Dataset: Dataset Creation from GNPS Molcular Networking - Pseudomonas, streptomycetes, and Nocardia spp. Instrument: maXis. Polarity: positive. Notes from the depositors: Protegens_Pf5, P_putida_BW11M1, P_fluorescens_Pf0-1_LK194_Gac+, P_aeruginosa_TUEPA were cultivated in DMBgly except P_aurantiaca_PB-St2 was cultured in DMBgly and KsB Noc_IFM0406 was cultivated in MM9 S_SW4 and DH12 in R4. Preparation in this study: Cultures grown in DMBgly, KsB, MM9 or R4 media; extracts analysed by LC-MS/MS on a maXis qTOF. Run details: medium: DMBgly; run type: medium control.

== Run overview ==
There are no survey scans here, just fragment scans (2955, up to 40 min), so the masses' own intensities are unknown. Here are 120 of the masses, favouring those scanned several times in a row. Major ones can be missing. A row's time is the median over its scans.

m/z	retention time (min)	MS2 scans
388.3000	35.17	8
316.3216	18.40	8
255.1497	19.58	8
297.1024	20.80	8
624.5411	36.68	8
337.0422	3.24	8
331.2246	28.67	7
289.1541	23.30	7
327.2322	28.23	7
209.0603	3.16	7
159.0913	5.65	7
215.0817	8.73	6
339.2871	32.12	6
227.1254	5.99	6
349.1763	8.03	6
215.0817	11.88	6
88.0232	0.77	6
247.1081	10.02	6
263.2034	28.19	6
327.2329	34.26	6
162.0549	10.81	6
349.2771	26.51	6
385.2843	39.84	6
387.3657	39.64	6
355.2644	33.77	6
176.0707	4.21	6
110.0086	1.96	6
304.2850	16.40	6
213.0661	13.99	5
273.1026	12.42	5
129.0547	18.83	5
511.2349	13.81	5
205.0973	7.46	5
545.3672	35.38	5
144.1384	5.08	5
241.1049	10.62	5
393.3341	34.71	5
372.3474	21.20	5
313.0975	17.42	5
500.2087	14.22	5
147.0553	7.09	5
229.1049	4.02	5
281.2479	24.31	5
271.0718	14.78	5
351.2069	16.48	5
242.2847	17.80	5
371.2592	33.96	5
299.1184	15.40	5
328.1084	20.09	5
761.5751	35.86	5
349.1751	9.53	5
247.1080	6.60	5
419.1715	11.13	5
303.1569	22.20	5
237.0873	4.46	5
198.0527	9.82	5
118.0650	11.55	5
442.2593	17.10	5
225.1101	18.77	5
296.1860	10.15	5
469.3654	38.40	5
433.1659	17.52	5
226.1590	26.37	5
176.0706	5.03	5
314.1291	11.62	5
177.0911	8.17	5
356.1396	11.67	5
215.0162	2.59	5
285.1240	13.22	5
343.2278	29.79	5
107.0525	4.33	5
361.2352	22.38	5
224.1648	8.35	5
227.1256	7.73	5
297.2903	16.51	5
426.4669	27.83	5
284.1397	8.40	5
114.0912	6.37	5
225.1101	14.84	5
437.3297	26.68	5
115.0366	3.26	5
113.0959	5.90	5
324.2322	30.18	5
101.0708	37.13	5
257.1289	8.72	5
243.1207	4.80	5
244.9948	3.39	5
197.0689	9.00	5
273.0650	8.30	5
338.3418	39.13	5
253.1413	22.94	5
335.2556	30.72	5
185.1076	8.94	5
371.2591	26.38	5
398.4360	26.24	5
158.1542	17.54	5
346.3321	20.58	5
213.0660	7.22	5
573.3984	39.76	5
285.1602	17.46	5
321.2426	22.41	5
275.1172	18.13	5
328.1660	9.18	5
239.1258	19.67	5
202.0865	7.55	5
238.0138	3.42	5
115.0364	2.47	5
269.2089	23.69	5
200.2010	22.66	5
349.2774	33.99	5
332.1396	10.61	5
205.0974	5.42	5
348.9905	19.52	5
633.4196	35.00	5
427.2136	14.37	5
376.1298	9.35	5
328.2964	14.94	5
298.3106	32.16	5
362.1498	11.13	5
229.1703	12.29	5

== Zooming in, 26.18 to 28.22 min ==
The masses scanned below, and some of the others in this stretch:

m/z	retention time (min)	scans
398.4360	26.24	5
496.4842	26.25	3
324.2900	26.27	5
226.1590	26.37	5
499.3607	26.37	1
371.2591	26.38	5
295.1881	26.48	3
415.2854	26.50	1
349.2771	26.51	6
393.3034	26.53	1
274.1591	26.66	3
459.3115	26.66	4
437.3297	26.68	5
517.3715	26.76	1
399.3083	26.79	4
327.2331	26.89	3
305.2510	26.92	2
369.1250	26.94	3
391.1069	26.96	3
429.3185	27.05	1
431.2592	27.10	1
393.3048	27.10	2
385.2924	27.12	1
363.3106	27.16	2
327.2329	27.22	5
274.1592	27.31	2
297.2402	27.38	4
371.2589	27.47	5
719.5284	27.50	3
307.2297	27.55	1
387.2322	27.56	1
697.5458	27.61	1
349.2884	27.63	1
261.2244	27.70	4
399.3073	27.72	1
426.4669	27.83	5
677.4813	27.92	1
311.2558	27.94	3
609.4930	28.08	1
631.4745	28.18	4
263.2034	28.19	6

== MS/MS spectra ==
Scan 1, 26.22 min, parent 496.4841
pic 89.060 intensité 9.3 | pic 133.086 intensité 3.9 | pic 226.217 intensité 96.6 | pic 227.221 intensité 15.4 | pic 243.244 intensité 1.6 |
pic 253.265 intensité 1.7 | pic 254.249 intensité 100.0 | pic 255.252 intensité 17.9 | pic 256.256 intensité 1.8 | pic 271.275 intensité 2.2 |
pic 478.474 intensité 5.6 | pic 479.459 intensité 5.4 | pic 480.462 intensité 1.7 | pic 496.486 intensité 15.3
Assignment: Likely formula C30H61N3O2 ([M+H]+, ion C30H62N3O2+). Confidence 0.99. Class: Fatty Acyls.
Peak formulas, by exact mass:
- 496.486: C30H62N3O2+ (precursor)
- 479.459: C30H59N2O2+
- 478.474: C30H60N3O+
- 254.249: C16H32NO+
- 226.217: C14H28NO+
Candidates for C30H61N3O2 [M+H]+, with the chance of each:
- 0.22 CCCCCCCCCCCCCC(=O)NCCNCCNC(=O)CCCCCCCCCCC (in silico)
- 0.78 none of these

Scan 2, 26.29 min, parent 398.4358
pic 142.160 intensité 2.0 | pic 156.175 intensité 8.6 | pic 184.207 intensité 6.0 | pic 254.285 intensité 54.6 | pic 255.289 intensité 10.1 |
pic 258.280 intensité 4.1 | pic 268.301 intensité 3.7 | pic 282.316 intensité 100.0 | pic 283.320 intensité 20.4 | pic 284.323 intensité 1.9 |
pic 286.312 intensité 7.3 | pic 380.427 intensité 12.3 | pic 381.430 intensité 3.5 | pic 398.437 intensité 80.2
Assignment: Tentatively decyl-hydroxy-dioctylazanium, CCCCCCCCCC[N+](O)(CCCCCCCC)CCCCCCCC or a related isomer (C26H56NO, [M]+). Confidence 0.63.
Peak formulas, by exact mass:
- 398.437: C26H56NO+ (precursor)
- 380.427: C26H54N+
- 286.312: C18H40NO+
- 282.316: C19H40N+
- 258.280: C16H36NO+
- 254.285: C17H36N+
- 184.207: C12H26N+
- 156.175: C10H22N+

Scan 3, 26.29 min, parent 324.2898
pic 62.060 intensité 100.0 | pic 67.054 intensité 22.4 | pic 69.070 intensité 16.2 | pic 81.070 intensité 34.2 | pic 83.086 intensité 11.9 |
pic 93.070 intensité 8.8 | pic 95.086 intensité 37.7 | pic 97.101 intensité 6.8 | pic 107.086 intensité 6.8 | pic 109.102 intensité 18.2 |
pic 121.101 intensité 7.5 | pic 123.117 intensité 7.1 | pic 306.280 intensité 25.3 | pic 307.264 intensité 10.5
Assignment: [M+H]+ of NAE 18:2, C20H37NO2. Confidence 0.93.
Peak formulas, by exact mass:
- 307.264: C20H35O2+
- 306.280: C20H36NO+
- 123.117: C9H15+
- 121.101: C9H13+
- 109.102: C8H13+
- 107.086: C8H11+
- 97.101: C7H13+
- 95.086: C7H11+
- 93.070: C7H9+
- 83.086: C6H11+
- 81.070: C6H9+
- 69.070: C5H9+
- 67.054: C5H7+
- 62.060: C2H8NO+

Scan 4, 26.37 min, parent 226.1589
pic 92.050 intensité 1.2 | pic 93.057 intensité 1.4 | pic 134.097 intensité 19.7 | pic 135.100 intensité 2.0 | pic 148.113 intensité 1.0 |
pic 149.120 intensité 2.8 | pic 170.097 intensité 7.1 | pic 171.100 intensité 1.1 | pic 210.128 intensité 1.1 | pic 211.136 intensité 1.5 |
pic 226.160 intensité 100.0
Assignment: Composition C16H20N+; not identified further. Confidence 1.00.
Peak formulas, by exact mass:
- 226.160: C16H20N+ (precursor)
- 210.128: C15H16N+
- 170.097: C12H12N+
- 149.120: C10H15N+•
- 148.113: C10H14N+
- 134.097: C9H12N+
- 92.050: C6H6N+

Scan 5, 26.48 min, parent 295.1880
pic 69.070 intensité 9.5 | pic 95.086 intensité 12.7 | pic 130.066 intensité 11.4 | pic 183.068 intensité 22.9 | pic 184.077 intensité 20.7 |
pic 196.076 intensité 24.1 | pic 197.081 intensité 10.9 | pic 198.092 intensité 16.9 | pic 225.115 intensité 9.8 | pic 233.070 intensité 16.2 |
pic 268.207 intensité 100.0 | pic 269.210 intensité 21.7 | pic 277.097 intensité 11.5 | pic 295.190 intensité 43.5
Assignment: By mass alone: 130.066 C9H8N+, 95.086 C7H11+, 69.070 C5H9+. No formula scored well. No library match.

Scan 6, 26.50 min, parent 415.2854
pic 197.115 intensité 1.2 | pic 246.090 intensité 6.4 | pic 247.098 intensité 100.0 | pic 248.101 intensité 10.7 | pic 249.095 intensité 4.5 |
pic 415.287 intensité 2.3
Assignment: Ion formula probably C21H44NaO4S+. Confidence 0.61.
Peak formulas, by exact mass:
- 415.287: C21H44NaO4S+ (precursor)
- 247.098: C9H20NaO4S+

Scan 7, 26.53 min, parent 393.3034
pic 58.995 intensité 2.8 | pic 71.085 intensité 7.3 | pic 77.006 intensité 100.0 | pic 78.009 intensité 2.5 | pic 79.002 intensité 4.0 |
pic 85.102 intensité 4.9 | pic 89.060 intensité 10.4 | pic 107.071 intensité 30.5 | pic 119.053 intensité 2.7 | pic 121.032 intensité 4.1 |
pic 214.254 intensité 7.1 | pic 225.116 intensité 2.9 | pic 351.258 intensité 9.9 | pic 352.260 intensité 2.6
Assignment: By mass alone: 107.071 C4H11O3+, 89.060 C4H9O2+, 71.085 C5H11+. Formula candidates: C21H45O4S+ 0.17. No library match.

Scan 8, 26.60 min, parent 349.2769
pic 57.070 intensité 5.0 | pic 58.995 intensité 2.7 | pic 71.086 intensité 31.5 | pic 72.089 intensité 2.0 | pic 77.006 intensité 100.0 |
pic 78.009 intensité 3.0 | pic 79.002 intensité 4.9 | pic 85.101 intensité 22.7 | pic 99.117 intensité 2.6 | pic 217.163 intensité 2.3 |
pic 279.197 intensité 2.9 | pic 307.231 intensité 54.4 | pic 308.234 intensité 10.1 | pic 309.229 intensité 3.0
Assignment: Ion formula probably C19H41O3S+. Confidence 0.53.
Peak formulas, by exact mass:
- 307.231: C16H35O3S+
- 85.101: C6H13+
- 77.006: C2H5OS+
- 71.086: C5H11+
- 57.070: C4H9+

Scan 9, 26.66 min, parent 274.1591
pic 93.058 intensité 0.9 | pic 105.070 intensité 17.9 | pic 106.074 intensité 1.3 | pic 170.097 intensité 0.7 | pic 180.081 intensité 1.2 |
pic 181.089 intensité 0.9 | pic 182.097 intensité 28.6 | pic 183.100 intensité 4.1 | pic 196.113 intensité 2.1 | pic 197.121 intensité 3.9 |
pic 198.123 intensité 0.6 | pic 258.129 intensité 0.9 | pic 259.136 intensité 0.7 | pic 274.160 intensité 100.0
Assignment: Likely formula C20H19N ([M+H]+, ion C20H20N+). Confidence 0.98.
Peak formulas, by exact mass:
- 274.160: C20H20N+ (precursor)
- 197.121: C14H15N+•
- 196.113: C14H14N+
- 182.097: C13H12N+
- 180.081: C13H10N+
- 105.070: C8H9+

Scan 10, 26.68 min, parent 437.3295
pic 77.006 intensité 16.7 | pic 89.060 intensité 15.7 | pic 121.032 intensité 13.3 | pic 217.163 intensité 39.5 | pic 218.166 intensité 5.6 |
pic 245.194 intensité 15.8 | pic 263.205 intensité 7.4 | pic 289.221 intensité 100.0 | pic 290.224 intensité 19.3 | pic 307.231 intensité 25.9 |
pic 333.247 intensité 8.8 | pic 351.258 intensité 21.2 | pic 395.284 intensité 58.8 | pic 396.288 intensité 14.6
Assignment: Ion formula probably C23H49O5S+. This ion alone may not settle the call. Confidence 0.70.
Peak formulas, by exact mass:
- 395.284: C20H43O5S+
- 351.258: C18H39O4S+
- 333.247: C18H37O3S+
- 307.231: C16H35O3S+
- 289.221: C16H33O2S+
- 263.205: C14H31O2S+
- 245.194: C14H29OS+
- 217.163: C12H25OS+
- 121.032: C4H9O2S+
- 77.006: C2H5OS+

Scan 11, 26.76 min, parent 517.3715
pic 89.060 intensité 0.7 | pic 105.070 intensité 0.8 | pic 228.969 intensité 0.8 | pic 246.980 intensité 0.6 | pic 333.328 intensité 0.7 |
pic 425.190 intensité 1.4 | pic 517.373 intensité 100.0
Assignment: Ion formula probably C26H54NaO8+. This ion alone may not settle the call.

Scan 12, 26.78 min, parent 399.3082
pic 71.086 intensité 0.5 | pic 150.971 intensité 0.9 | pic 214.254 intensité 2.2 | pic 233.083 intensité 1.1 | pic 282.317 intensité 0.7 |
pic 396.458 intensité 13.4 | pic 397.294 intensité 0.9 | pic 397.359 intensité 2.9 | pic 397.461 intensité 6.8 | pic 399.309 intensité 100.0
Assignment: Composition C21H44NaO5+; not identified further. This ion alone may not settle the call.

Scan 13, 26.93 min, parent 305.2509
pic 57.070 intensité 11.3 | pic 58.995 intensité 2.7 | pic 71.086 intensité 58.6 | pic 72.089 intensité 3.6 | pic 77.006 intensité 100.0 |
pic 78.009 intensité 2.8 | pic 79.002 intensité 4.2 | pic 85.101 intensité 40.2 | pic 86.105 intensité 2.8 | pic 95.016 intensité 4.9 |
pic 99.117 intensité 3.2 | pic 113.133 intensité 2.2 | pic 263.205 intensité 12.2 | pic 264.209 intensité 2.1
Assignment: Likely formula C17H36O2S ([M+H]+, ion C17H37O2S+). Confidence 0.87.
Peak formulas, by exact mass:
- 263.205: C14H31O2S+
- 95.016: C2H7O2S+
- 85.101: C6H13+
- 77.006: C2H5OS+
- 71.086: C5H11+
- 57.070: C4H9+

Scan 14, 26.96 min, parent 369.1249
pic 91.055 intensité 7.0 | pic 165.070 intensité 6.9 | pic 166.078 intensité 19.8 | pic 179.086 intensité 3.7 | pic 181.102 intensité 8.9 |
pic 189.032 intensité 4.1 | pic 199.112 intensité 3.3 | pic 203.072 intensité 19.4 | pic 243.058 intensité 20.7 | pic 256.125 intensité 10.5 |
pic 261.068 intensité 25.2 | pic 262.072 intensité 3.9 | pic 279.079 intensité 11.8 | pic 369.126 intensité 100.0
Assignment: Likely formula C21H21O4P ([M+H]+, ion C21H22O4P+). Confidence 0.99.
Peak formulas, by exact mass:
- 369.126: C21H22O4P+ (precursor)
- 279.079: C14H16O4P+
- 261.068: C14H14O3P+
- 256.125: C20H16+•
- 199.112: C14H15O+
- 189.032: C7H10O4P+
- 181.102: C14H13+
- 179.086: C14H11+
- 166.078: C13H10+•
- 165.070: C13H9+
- 91.055: C7H7+
Candidates for C21H21O4P [M+H]+, with the chance of each:
- 0.16 Tris(4-methylphenyl) phosphate, Cc1ccc(OP(=O)(Oc2ccc(C)cc2)Oc2ccc(C)cc2)cc1
- 0.15 Tri-o-tolyl phosphate, Cc1ccccc1OP(=O)(Oc1ccccc1C)Oc1ccccc1C
- 0.12 Tri-m-Tolyl Phosphate, Cc1cccc(OP(=O)(Oc2cccc(C)c2)Oc2cccc(C)c2)c1
- 0.57 none of these

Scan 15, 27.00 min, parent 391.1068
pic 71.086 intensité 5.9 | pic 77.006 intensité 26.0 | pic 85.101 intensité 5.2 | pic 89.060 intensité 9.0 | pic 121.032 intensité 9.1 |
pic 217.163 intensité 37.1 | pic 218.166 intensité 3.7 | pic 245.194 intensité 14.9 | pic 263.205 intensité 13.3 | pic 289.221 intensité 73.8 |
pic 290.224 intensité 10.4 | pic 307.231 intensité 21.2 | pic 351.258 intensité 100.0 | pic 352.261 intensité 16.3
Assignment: Elutes with scan 14, and together they fit one molecule, C21H21O4P, as [M+H]+ there and [M+Na]+ here. The ion is then C21H21NaO4P+.

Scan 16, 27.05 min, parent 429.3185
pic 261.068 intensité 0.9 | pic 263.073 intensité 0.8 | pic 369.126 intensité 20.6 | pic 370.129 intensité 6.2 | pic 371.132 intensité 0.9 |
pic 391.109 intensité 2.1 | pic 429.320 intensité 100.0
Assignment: Composition C22H46NaO6+; not identified further. This ion alone may not settle the call.

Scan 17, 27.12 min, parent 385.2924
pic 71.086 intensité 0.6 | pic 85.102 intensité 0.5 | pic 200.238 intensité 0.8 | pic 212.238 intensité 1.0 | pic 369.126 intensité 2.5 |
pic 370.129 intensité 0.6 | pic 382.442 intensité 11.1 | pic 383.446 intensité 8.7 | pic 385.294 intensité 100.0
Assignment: Composition C20H42NaO5+; not identified further. This ion alone may not settle the call.

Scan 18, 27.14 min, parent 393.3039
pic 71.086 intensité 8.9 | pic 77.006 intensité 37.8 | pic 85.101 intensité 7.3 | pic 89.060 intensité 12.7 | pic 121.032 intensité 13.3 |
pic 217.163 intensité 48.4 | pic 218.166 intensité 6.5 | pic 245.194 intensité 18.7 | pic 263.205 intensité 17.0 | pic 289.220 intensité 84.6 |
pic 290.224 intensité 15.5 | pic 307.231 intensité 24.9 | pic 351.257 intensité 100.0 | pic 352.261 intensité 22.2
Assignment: Losses from the precursor: C3H6 to 351.257. By mass alone: 89.060 C4H9O2+, 85.101 C6H13+, 71.086 C5H11+. Formula candidates: C21H45O4S+ 0.15. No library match.

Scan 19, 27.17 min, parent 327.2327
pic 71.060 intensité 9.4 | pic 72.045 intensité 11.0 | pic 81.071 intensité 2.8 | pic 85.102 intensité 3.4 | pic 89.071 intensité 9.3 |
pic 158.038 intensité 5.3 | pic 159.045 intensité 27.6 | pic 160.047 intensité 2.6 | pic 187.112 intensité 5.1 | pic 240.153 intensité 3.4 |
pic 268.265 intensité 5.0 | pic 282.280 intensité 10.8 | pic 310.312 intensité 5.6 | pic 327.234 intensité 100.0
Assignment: Ion formula probably C17H36NaO2S+.

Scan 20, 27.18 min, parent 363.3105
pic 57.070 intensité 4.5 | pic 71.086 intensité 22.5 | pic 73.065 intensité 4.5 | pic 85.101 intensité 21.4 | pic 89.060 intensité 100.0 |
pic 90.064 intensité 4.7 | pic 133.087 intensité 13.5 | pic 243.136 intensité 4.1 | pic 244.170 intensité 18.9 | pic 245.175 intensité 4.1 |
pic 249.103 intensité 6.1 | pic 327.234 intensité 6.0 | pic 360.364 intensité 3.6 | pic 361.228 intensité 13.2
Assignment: Tentatively 3,6,9,12-Tetraoxatetracosan-1-ol, CCCCCCCCCCCCOCCOCCOCCOCCO or a related isomer (C20H42O5, [M+H]+). Confidence 0.65.
Peak formulas, by exact mass:
- 85.101: C6H13+
- 73.065: C4H9O+
- 71.086: C5H11+
- 57.070: C4H9+
Candidates for C20H42O5 [M+H]+, with the chance of each:
- 0.22 3,6,9,12-Tetraoxatetracosan-1-ol, CCCCCCCCCCCCOCCOCCOCCOCCO
- 0.07 2-[2-[2-[2-(4-methylundecoxy)ethoxy]ethoxy]ethoxy]ethanol, CCCCCCCC(C)CCCOCCOCCOCCOCCO
- 0.71 none of these

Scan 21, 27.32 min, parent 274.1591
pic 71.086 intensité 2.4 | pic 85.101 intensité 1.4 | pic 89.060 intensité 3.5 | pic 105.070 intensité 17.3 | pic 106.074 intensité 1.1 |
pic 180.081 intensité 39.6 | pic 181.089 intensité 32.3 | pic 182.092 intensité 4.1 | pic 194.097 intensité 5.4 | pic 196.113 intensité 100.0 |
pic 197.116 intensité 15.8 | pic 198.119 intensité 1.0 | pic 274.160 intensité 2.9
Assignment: Tentatively N-phenyl-2-(1-phenylethyl)aniline, CC(c1ccccc1)c1ccccc1Nc1ccccc1 (C20H19N, [M+H]+). Confidence 0.68. Class: Benzene and substituted derivatives.
Peak formulas, by exact mass:
- 274.160: C20H20N+ (precursor)
- 196.113: C14H14N+
- 194.097: C14H12N+
- 181.089: C13H11N+•
- 180.081: C13H10N+
- 105.070: C8H9+
Candidates for C20H19N [M+H]+, with the chance of each:
- 0.68 N-phenyl-2-(1-phenylethyl)aniline, CC(c1ccccc1)c1ccccc1Nc1ccccc1
- 0.32 none of these

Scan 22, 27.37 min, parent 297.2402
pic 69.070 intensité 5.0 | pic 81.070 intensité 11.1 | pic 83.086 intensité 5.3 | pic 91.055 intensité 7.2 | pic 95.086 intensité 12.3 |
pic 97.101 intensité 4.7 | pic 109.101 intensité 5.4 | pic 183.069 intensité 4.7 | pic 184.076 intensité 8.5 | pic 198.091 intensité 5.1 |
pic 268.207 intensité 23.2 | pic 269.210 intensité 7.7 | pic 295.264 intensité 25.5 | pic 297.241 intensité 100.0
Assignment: By mass alone: 97.101 C7H13+, 95.086 C7H11+, 91.055 C7H7+, 83.086 C6H11+, 81.070 C6H9+, 69.070 C5H9+. Possible markers: 91.055 (benzyl or tropylium). No formula scored well. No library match.

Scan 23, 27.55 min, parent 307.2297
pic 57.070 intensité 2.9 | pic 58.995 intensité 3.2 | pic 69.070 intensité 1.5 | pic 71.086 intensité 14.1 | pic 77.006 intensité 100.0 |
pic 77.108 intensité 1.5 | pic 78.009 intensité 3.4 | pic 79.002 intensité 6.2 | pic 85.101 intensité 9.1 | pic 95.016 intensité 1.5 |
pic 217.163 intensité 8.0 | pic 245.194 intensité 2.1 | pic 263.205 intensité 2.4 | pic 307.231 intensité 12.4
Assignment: Tentatively 2-(2-dodecylsulfinylethoxy)ethanol, CCCCCCCCCCCCS(=O)CCOCCO or a related isomer (C16H34O3S, [M+H]+). Confidence 0.52.
Peak formulas, by exact mass:
- 307.231: C16H35O3S+ (precursor)
- 217.163: C12H25OS+
- 85.101: C6H13+
- 77.006: C2H5OS+
- 71.086: C5H11+
Candidates for C16H34O3S [M+H]+, with the chance of each:
- 0.42 2-(2-dodecylsulfinylethoxy)ethanol, CCCCCCCCCCCCS(=O)CCOCCO
- 0.58 none of these

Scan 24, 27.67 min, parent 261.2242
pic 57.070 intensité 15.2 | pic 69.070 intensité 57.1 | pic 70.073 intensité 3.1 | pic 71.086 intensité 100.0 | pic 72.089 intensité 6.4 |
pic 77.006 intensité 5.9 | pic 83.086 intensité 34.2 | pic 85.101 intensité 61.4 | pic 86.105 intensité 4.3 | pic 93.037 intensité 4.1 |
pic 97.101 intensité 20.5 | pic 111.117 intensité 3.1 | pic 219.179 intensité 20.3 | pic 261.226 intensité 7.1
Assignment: Likely formula C15H32OS ([M+H]+, ion C15H33OS+). Confidence 0.95.
Peak formulas, by exact mass:
- 261.226: C15H33OS+ (precursor)
- 219.179: C12H27OS+
- 97.101: C7H13+
- 93.037: C3H9OS+
- 85.101: C6H13+
- 83.086: C6H11+
- 77.006: C2H5OS+
- 71.086: C5H11+
- 69.070: C5H9+
- 57.070: C4H9+
Candidates for C15H32OS [M+H]+, with the chance of each:
- 0.21 1-propylsulfinyldodecane, CCCCCCCCCCCCS(=O)CCC
- 0.79 none of these

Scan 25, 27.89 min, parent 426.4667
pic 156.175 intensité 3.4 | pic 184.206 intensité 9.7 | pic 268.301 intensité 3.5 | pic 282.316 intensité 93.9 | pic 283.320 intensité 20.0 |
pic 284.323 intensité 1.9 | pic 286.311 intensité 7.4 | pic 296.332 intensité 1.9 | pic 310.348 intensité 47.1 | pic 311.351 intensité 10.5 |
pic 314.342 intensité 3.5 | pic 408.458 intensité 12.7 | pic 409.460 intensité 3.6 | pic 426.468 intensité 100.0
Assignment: Composition C28H60NO+; not identified further. Confidence 0.99.
Peak formulas, by exact mass:
- 426.468: C28H60NO+ (precursor)
- 408.458: C28H58N+
- 310.348: C21H44N+
- 286.311: C18H40NO+
- 282.316: C19H40N+
- 184.206: C12H26N+
Candidates for C28H59NO [M+H]+, with the chance of each:
- 0.21 CCCCCCCCCC[N+]([O-])(CCCCCCCC)CCCCCCCCCC (in silico)
- 0.79 none of these

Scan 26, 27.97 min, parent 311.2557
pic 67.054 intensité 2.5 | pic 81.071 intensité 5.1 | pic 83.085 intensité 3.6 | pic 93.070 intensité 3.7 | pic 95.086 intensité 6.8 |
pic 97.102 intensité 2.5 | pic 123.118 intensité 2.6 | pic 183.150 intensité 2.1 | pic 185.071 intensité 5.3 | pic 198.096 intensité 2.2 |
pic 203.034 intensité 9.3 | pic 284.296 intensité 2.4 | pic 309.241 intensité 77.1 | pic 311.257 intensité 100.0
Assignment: By mass alone: 95.086 C7H11+, 81.071 C6H9+. No formula scored well. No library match.

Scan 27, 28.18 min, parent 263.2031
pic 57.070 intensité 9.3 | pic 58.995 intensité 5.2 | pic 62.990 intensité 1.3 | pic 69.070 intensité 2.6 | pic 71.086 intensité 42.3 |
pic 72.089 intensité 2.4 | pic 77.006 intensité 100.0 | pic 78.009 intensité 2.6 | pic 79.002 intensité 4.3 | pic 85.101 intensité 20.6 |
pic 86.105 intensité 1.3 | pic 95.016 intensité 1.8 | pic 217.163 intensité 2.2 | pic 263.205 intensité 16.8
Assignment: By mass alone: 85.101 C6H13+, 71.086 C5H11+, 57.070 C4H9+. Formula candidates: C14H31O2S+ 0.10. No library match.

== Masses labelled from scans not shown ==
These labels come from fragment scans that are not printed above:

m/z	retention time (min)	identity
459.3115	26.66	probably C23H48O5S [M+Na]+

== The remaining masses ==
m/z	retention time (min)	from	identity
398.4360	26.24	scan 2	tentatively decyl-hydroxy-dioctylazanium or an isomer, C26H56NO [M]+
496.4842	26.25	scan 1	probably C30H61N3O2 [M+H]+
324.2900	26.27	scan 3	NAE 18:2, C20H37NO2 [M+H]+
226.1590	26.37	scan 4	C16H20N+
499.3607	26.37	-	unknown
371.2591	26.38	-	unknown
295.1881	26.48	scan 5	unknown
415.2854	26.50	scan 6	tentatively C21H44NaO4S+
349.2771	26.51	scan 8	tentatively C19H41O3S+, in a PEG-type series, so probably a contaminant
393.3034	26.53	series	likely an ethoxylated polymer, one of a series with steps of C2H4O
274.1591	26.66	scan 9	probably C20H19N [M+H]+
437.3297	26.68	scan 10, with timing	probably [M+H]+ of the molecule that gives 459.3115 (C23H48O5S)
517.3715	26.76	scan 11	tentatively C26H54NaO8+
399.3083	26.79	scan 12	probably C21H44NaO5+
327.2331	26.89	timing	probably [M+Na]+ of the molecule that gives 305.2510 (C17H36O2S), in a PEG-type series, so probably a contaminant
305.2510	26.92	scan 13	probably C17H36O2S [M+H]+, in a PEG-type series, so probably a contaminant
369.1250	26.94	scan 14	probably C21H21O4P [M+H]+
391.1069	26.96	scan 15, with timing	probably [M+Na]+ of the molecule that gives 369.1250 (C21H21O4P)
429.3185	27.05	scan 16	probably C22H46NaO6+
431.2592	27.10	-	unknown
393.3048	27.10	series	likely an ethoxylated polymer, one of a series with steps of C2H4O
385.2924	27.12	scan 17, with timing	probably [M+Na]+ of the molecule that gives 363.3106 (tentatively 3,6,9,12-Tetraoxatetracosan-1-ol or an isomer), usually a lab contaminant
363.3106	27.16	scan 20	tentatively 3,6,9,12-Tetraoxatetracosan-1-ol or an isomer, C20H42O5 [M+H]+, usually a lab contaminant
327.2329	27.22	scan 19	tentatively C17H36NaO2S+
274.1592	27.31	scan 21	tentatively N-phenyl-2-(1-phenylethyl)aniline, C20H19N [M+H]+, usually a lab contaminant
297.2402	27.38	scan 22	unknown
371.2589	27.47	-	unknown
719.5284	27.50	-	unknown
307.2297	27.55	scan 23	tentatively 2-(2-dodecylsulfinylethoxy)ethanol or an isomer, C16H34O3S [M+H]+
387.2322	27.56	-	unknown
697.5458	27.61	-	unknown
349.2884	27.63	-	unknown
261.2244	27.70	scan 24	probably C15H32OS [M+H]+, in a PEG-type series, so probably a contaminant
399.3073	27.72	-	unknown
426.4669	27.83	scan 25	C28H60NO+
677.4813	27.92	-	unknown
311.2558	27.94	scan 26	unknown
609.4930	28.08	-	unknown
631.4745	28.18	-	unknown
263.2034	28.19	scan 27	unknown

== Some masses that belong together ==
- At 26.66 min, 2 masses probably come from one molecule, C23H48O5S: 459.3115 [M+Na]+ and 437.3297 [M+H]+.
- At 26.92 min, 2 masses probably come from one molecule, C17H36O2S, in a PEG-type series, so probably a contaminant: 305.2510 [M+H]+ and 327.2331 [M+Na]+.
- At 26.94 min, 2 masses probably come from one molecule, C21H21O4P: 369.1250 [M+H]+ and 391.1069 [M+Na]+.
- At 27.16 min, 2 masses probably come from one molecule, tentatively 3,6,9,12-Tetraoxatetracosan-1-ol or an isomer (C20H42O5), usually a lab contaminant: 363.3106 [M+H]+ and 385.2924 [M+Na]+.